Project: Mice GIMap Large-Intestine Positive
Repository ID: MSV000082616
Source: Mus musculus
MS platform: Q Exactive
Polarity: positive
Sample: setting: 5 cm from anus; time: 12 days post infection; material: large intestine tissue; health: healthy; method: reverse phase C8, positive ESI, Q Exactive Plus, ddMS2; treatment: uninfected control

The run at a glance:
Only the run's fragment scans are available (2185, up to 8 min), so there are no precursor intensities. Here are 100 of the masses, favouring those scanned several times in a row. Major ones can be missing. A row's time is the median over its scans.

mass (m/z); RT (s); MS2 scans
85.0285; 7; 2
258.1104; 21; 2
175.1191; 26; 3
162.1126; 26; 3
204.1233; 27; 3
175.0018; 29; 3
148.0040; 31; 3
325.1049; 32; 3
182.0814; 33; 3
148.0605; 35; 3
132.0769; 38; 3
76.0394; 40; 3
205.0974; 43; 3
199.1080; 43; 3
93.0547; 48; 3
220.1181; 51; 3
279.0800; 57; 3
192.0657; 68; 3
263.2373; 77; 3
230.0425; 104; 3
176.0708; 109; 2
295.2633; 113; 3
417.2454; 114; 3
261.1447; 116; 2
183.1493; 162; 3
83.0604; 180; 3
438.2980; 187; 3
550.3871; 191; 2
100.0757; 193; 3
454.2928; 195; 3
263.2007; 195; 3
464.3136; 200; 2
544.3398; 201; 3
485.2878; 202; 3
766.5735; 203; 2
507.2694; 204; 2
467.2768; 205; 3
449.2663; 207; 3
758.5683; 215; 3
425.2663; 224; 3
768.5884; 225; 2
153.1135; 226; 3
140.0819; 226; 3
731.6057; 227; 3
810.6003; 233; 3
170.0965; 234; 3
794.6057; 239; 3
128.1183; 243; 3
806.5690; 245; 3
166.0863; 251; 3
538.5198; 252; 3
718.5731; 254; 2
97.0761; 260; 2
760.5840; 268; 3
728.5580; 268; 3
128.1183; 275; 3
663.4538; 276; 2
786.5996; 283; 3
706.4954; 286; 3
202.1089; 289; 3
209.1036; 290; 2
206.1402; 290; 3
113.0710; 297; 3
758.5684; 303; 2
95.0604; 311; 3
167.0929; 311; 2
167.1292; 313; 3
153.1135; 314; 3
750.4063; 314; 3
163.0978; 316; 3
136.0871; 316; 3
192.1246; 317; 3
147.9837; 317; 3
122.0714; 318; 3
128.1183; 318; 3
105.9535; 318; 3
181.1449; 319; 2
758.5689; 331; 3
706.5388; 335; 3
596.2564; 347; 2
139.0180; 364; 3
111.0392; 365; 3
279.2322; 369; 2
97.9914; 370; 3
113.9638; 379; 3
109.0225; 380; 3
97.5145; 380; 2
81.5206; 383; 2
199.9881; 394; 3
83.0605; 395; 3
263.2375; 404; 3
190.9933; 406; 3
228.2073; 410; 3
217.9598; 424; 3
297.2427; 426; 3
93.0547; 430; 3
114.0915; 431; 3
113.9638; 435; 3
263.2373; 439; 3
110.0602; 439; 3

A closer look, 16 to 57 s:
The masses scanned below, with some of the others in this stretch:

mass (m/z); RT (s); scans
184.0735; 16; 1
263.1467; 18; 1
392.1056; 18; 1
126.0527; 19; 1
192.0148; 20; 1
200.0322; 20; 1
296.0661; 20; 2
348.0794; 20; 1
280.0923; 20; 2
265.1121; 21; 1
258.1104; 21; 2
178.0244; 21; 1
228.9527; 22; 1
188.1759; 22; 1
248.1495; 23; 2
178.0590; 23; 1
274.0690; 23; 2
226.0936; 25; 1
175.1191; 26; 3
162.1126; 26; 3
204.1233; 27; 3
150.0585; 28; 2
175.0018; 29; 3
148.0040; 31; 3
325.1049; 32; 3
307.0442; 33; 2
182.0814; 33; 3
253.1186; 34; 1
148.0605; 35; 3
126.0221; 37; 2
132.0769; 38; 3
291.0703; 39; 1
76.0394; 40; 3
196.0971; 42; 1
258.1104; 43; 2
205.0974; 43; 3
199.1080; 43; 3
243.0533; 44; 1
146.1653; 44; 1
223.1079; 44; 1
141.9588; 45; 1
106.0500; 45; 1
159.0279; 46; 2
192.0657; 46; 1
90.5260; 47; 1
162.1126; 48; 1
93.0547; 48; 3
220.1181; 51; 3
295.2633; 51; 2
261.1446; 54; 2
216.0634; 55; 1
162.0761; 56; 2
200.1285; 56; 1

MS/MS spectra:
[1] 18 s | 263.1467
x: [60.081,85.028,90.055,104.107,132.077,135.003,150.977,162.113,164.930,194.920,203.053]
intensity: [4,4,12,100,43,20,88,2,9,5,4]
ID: Ion formula C8H19N6O4+; adduct and structure open. This scan alone may not settle the call.
Peak assignments: 132.077 C4H10N3O2+; 104.107 C5H14NO+; 90.055 C3H8NO2+

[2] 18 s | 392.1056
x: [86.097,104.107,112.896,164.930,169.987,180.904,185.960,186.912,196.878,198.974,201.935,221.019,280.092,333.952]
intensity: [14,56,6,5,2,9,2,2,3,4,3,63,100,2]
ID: Fragments with one fitting formula: 104.107 C5H14NO+, 86.097 C5H12N+.

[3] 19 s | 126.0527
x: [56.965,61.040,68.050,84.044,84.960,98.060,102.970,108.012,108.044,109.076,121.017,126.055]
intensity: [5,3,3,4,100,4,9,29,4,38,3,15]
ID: Tentative composition C6H8NO2+. Some main peaks are unassigned, so the spectrum may be mixed.

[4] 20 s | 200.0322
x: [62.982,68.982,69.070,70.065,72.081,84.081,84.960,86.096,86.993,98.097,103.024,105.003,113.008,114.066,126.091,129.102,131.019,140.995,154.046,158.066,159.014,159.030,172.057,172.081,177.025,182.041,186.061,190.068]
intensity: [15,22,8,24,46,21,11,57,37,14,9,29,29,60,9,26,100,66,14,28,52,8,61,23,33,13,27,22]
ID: Unknown.

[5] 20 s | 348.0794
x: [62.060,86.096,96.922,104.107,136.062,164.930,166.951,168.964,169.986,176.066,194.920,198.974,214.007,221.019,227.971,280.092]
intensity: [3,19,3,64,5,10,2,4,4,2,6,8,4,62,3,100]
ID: Fragments with one fitting formula: 104.107 C5H14NO+, 86.096 C5H12N+.

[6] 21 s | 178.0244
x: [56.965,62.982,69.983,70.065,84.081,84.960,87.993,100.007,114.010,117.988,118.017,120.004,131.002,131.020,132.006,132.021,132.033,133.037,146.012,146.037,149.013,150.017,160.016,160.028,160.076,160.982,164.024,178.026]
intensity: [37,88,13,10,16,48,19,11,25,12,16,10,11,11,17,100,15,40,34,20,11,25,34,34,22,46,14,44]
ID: Losses from the precursor: CH2O2 + H2O to 114.010.

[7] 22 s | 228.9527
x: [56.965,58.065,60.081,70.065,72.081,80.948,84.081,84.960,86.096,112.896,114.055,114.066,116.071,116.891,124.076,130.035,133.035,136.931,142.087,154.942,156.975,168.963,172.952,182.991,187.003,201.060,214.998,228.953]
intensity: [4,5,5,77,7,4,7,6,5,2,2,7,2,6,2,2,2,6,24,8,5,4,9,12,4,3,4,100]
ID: Unassigned.

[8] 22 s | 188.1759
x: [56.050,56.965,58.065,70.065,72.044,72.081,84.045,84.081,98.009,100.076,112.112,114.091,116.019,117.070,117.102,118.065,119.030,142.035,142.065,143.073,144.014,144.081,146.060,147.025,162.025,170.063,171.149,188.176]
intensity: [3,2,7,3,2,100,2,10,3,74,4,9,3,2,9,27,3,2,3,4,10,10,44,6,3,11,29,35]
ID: Likely N1-Acetylspermidine, CC(=O)NCCCNCCCCN (C9H21N3O, [M+H]+). Likely class: Carboximidic acids and derivatives.
Ranked candidates for C9H21N3O [M+H]+: N1-Acetylspermidine, CC(=O)NCCCNCCCCN (71%); not listed (29%)
Peak assignments: 188.176 C9H22N3O+ precursor; 171.149 C9H19N2O+ (loss of NH3); 117.102 C5H13N2O+ from *NCCCNC(C)=O; 114.091 C6H12NO+ (loss of C3H10N2); 100.076 C5H10NO+ from *CCCNC(C)=O; 84.081 C5H10N+; 72.081 C4H10N+ from *CCCCN; 58.065 C3H8N+

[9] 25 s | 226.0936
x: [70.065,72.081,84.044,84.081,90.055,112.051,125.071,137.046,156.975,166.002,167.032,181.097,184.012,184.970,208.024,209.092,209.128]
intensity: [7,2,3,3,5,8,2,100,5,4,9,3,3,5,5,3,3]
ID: Tentative composition C8H12N5O3+.
Peak assignments: 137.046 C5H5N4O+ (loss of C3H7NO2); 112.051 C4H6N3O+; 90.055 C3H8NO2+; 70.065 C4H8N+

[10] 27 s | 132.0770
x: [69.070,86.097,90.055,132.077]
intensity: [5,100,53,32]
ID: Ion formula C4H10N3O2+; adduct and structure open. Some main peaks are unassigned, so the spectrum may be mixed.

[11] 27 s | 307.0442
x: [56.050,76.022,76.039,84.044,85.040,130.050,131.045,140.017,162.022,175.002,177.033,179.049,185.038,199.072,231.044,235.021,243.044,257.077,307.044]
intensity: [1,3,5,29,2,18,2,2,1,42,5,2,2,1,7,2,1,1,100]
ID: Likely Inosine, O=c1nc[nH]c2c1ncn2C1OC(CO)C(O)C1O (C10H12N4O5, [M+K]+). Another ion of the same compound would help confirm this.
Peak assignments: 307.044 C10H12KN4O5+ precursor; 175.002 C5H4KN4O+; 131.045 C4H7N2O3+; 130.050 C5H8NO3+; 85.040 C3H5N2O+; 84.044 C4H6NO+; 76.039 C2H6NO2+

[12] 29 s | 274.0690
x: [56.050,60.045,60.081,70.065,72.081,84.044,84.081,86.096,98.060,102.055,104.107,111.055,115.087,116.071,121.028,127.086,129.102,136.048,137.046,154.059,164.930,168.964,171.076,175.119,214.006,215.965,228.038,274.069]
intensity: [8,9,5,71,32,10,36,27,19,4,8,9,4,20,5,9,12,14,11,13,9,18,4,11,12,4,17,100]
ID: [M+K]+ of C9H17NO6; a weak lead is Methyl 2-acetamido-2-deoxy-glucopyranoside, COC1OC(CO)C(O)C(O)C1NC(C)=O or something close to it. Another ion of the same compound would help confirm this.
Peak assignments: 274.069 C9H17KNO6+ precursor; 121.028 C7H5O2+; 116.071 C5H10NO2+; 104.107 C5H14NO+; 102.055 C4H8NO2+; 98.060 C5H8NO+; 86.096 C5H12N+; 84.081 C5H10N+; 84.044 C4H6NO+; 72.081 C4H10N+; 70.065 C4H8N+; 60.081 C3H10N+; 60.045 C2H6NO+; 56.050 C3H6N+

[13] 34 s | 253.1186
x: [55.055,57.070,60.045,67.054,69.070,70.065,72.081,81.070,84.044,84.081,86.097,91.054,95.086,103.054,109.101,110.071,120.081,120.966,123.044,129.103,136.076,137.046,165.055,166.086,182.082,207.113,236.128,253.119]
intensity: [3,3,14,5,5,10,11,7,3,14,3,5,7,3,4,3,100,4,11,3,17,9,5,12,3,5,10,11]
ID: [M+H]+ of C12H16N2O4; a weak lead is Ser-phe, NC(CO)C(=O)NC(Cc1ccccc1)C(=O)O or something close to it.
Peak assignments: 253.119 C12H17N2O4+ precursor; 207.113 C11H15N2O2+ (loss of CH2O2); 166.086 C9H12NO2+ (loss of C3H5NO2); 165.055 C9H9O3+ (loss of C3H8N2O); 136.076 C8H10NO+; 123.044 C7H7O2+; 120.081 C8H10N+; 95.086 C7H11+; 91.054 C7H7+; 84.081 C5H10N+; 81.070 C6H9+; 72.081 C4H10N+; 70.065 C4H8N+; 69.070 C5H9+; 67.054 C5H7+; 60.045 C2H6NO+

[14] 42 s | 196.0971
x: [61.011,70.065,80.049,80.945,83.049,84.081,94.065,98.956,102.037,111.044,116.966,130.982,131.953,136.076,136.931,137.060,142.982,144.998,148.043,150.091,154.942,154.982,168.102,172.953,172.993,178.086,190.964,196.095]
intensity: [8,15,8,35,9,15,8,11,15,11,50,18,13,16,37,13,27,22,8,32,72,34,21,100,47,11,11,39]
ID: Tentative composition C10H14NO3+. This scan alone may not settle the call. Some main peaks are unassigned, so the spectrum may be mixed.

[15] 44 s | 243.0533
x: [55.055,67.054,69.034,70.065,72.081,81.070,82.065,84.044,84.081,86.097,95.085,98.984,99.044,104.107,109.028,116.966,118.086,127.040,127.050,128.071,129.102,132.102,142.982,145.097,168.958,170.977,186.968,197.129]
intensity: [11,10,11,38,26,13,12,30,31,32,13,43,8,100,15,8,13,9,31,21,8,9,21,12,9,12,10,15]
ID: Fragments with one fitting formula: 128.071 C6H10NO2+, 127.050 C5H7N2O2+, 127.040 C6H7O3+, 109.028 C6H5O2+, 99.044 C5H7O2+, 95.085 C7H11+, 84.081 C5H10N+, 84.044 C4H6NO+, 82.065 C5H8N+, 81.070 C6H9+, 72.081 C4H10N+, 70.065 C4H8N+, 69.034 C4H5O+, 67.054 C5H7+, 55.055 C4H7+.

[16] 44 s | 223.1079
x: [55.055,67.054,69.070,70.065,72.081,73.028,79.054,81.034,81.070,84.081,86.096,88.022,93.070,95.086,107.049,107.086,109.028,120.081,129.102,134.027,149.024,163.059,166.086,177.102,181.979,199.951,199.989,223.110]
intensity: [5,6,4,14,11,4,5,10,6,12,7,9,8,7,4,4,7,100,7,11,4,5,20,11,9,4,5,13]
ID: [M+H]+ of C11H14N2O3; probably Glycyl-phenylalanine, NCC(=O)NC(Cc1ccccc1)C(=O)O or a near isomer. Likely class: Carboxylic acids and derivatives.
Peak assignments: 223.110 C11H15N2O3+ precursor; 177.102 C10H13N2O+ (loss of CH2O2); 166.086 C9H12NO2+ (loss of C2H3NO); 149.024 C8H5O3+ (loss of C3H10N2); 120.081 C8H10N+; 109.028 C6H5O2+; 107.086 C8H11+; 95.086 C7H11+; 93.070 C7H9+; 86.096 C5H12N+; 84.081 C5H10N+; 81.070 C6H9+; 81.034 C5H5O+; 79.054 C6H7+; 73.028 C3H5O2+; 72.081 C4H10N+; 70.065 C4H8N+; 69.070 C5H9+; 67.054 C5H7+; 55.055 C4H7+

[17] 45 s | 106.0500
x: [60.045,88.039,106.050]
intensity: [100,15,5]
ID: Likely SERINE, NC(CO)C(=O)O (C3H7NO3, [M+H]+). Likely class: Carboxylic acids and derivatives.
Ranked candidates for C3H7NO3 [M+H]+: SERINE, NC(CO)C(=O)O (72%); not listed (28%)
Peak assignments: 106.050 C3H8NO3+ precursor; 88.039 C3H6NO2+ (loss of H2O); 60.045 C2H6NO+ (loss of CH2O2)

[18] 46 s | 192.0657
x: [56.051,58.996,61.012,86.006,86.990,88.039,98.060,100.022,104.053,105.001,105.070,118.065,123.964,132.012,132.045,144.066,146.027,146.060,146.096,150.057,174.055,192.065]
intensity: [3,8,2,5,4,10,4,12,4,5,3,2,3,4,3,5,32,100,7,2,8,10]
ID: [M+H]+ of C10H9NO3; probably 5-hydroxyindole-3-acetic acid, O=C(O)Cc1c[nH]c2ccc(O)cc12 or a near isomer.
Ranked candidates for C10H9NO3 [M+H]+: 5-hydroxyindole-3-acetic acid, O=C(O)Cc1c[nH]c2ccc(O)cc12 (37%); (2-oxo-2,3-dihydro-1H-indol-3-yl)acetic acid, O=C(O)CC1C(O)=Nc2ccccc21 (7%); not listed (56%)
Peak assignments: 192.065 C10H10NO3+ precursor; 174.055 C10H8NO2+ (loss of H2O); 146.060 C9H8NO+ (loss of CH2O2); 88.039 C3H6NO2+

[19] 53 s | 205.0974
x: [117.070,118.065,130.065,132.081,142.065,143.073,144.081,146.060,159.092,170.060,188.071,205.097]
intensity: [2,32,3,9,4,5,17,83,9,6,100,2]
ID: Neutral formula C11H12N2O2 ([M+H]+); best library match Tryptophan, SMILES NC(Cc1c[nH]c2ccccc12)C(=O)O. Ambiguous: O=C(O)CNCc1c[nH]c2ccccc12 fits too.
Peak assignments: 205.097 C11H13N2O2+ precursor; 188.071 C11H10NO2+ (loss of NH3); 170.060 C11H8NO+ (loss of H2O + NH3); 159.092 C10H11N2+ (loss of CH2O2); 146.060 C9H8NO+ (loss of C2H5NO); 144.081 C10H10N+ (loss of CH3NO2); 142.065 C10H8N+ (loss of CH5NO2); 132.081 C9H10N+ (loss of C2H3NO2); 130.065 C9H8N+ (loss of C2H5NO2); 118.065 C8H8N+ (loss of C3H5NO2); 117.070 C9H9+ (loss of C2H4N2O2)

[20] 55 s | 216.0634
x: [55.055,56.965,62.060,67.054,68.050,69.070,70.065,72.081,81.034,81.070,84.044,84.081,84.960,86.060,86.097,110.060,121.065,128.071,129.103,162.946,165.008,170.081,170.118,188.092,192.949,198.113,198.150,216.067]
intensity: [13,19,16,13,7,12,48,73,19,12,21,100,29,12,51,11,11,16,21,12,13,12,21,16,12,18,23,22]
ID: Fragments with one fitting formula: 128.071 C6H10NO2+, 121.065 C8H9O+, 110.060 C6H8NO+, 86.060 C4H8NO+, 84.044 C4H6NO+, 81.070 C6H9+, 81.034 C5H5O+, 72.081 C4H10N+, 70.065 C4H8N+, 69.070 C5H9+, 68.050 C4H6N+, 67.054 C5H7+, 62.060 C2H8NO+, 55.055 C4H7+. Formula candidates: C5H15NO6P+ 0.26.

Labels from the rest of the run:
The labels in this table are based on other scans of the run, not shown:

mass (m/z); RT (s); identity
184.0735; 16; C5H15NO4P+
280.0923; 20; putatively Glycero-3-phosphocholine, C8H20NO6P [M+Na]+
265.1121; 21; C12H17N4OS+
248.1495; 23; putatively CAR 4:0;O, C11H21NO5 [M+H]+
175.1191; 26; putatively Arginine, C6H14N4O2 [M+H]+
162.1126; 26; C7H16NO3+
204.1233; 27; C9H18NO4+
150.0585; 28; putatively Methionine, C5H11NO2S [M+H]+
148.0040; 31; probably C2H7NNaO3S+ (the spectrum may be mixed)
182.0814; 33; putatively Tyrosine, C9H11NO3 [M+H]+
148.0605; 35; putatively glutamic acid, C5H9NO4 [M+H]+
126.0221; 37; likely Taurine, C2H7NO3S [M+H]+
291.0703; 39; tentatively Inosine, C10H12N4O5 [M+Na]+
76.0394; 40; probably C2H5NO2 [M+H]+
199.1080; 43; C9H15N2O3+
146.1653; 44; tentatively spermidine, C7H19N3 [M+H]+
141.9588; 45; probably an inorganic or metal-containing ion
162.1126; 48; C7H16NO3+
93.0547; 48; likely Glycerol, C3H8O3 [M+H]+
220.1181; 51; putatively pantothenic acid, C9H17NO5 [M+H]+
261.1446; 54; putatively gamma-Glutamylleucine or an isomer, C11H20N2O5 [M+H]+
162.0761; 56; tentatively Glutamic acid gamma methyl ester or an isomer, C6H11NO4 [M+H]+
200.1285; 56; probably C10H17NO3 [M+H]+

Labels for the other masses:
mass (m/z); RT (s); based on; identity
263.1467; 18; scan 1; probably C8H19N6O4+
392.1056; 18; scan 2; unassigned
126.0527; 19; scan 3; tentatively C6H8NO2+ (the spectrum may be mixed)
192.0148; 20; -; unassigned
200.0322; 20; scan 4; unassigned
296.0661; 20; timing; probably [M+K]+ of the molecule that gives 280.0923 (putatively Glycero-3-phosphocholine)
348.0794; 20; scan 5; unassigned
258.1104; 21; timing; probably [M+H]+ of the molecule that gives 280.0923 (putatively Glycero-3-phosphocholine)
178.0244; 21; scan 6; unassigned
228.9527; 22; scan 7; unassigned
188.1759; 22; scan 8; likely N1-Acetylspermidine, C9H21N3O [M+H]+
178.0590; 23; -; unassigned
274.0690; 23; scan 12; tentatively Methyl 2-acetamido-2-deoxy-glucopyranoside or an isomer, C9H17NO6 [M+K]+
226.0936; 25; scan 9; tentatively C8H12N5O3+
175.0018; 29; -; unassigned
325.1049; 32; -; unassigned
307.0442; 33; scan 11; likely Inosine, C10H12N4O5 [M+K]+
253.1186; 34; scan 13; tentatively Ser-phe or an isomer, C12H16N2O4 [M+H]+
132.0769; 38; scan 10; probably C4H10N3O2+ (the spectrum may be mixed)
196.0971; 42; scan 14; tentatively C10H14NO3+ (the spectrum may be mixed)
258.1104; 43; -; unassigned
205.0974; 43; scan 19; putatively Tryptophan or an isomer, C11H12N2O2 [M+H]+
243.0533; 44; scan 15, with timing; probably [M+K]+ of the molecule that gives 205.0974 (putatively Tryptophan or an isomer)
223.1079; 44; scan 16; likely Glycyl-phenylalanine or an isomer, C11H14N2O3 [M+H]+
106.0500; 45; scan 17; likely SERINE, C3H7NO3 [M+H]+
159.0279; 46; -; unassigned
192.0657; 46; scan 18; likely 5-hydroxyindole-3-acetic acid or an isomer, C10H9NO3 [M+H]+
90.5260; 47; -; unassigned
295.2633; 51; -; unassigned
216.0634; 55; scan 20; unassigned

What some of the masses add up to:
- At 20 s, 3 masses probably come from one molecule, putatively Glycero-3-phosphocholine (C8H20NO6P): 280.0923 [M+Na]+, 258.1104 [M+H]+ and 296.0661 [M+K]+.
- At 43 s, 2 masses probably come from one molecule, putatively Tryptophan or an isomer (C11H12N2O2): 205.0974 [M+H]+ and 243.0533 [M+K]+.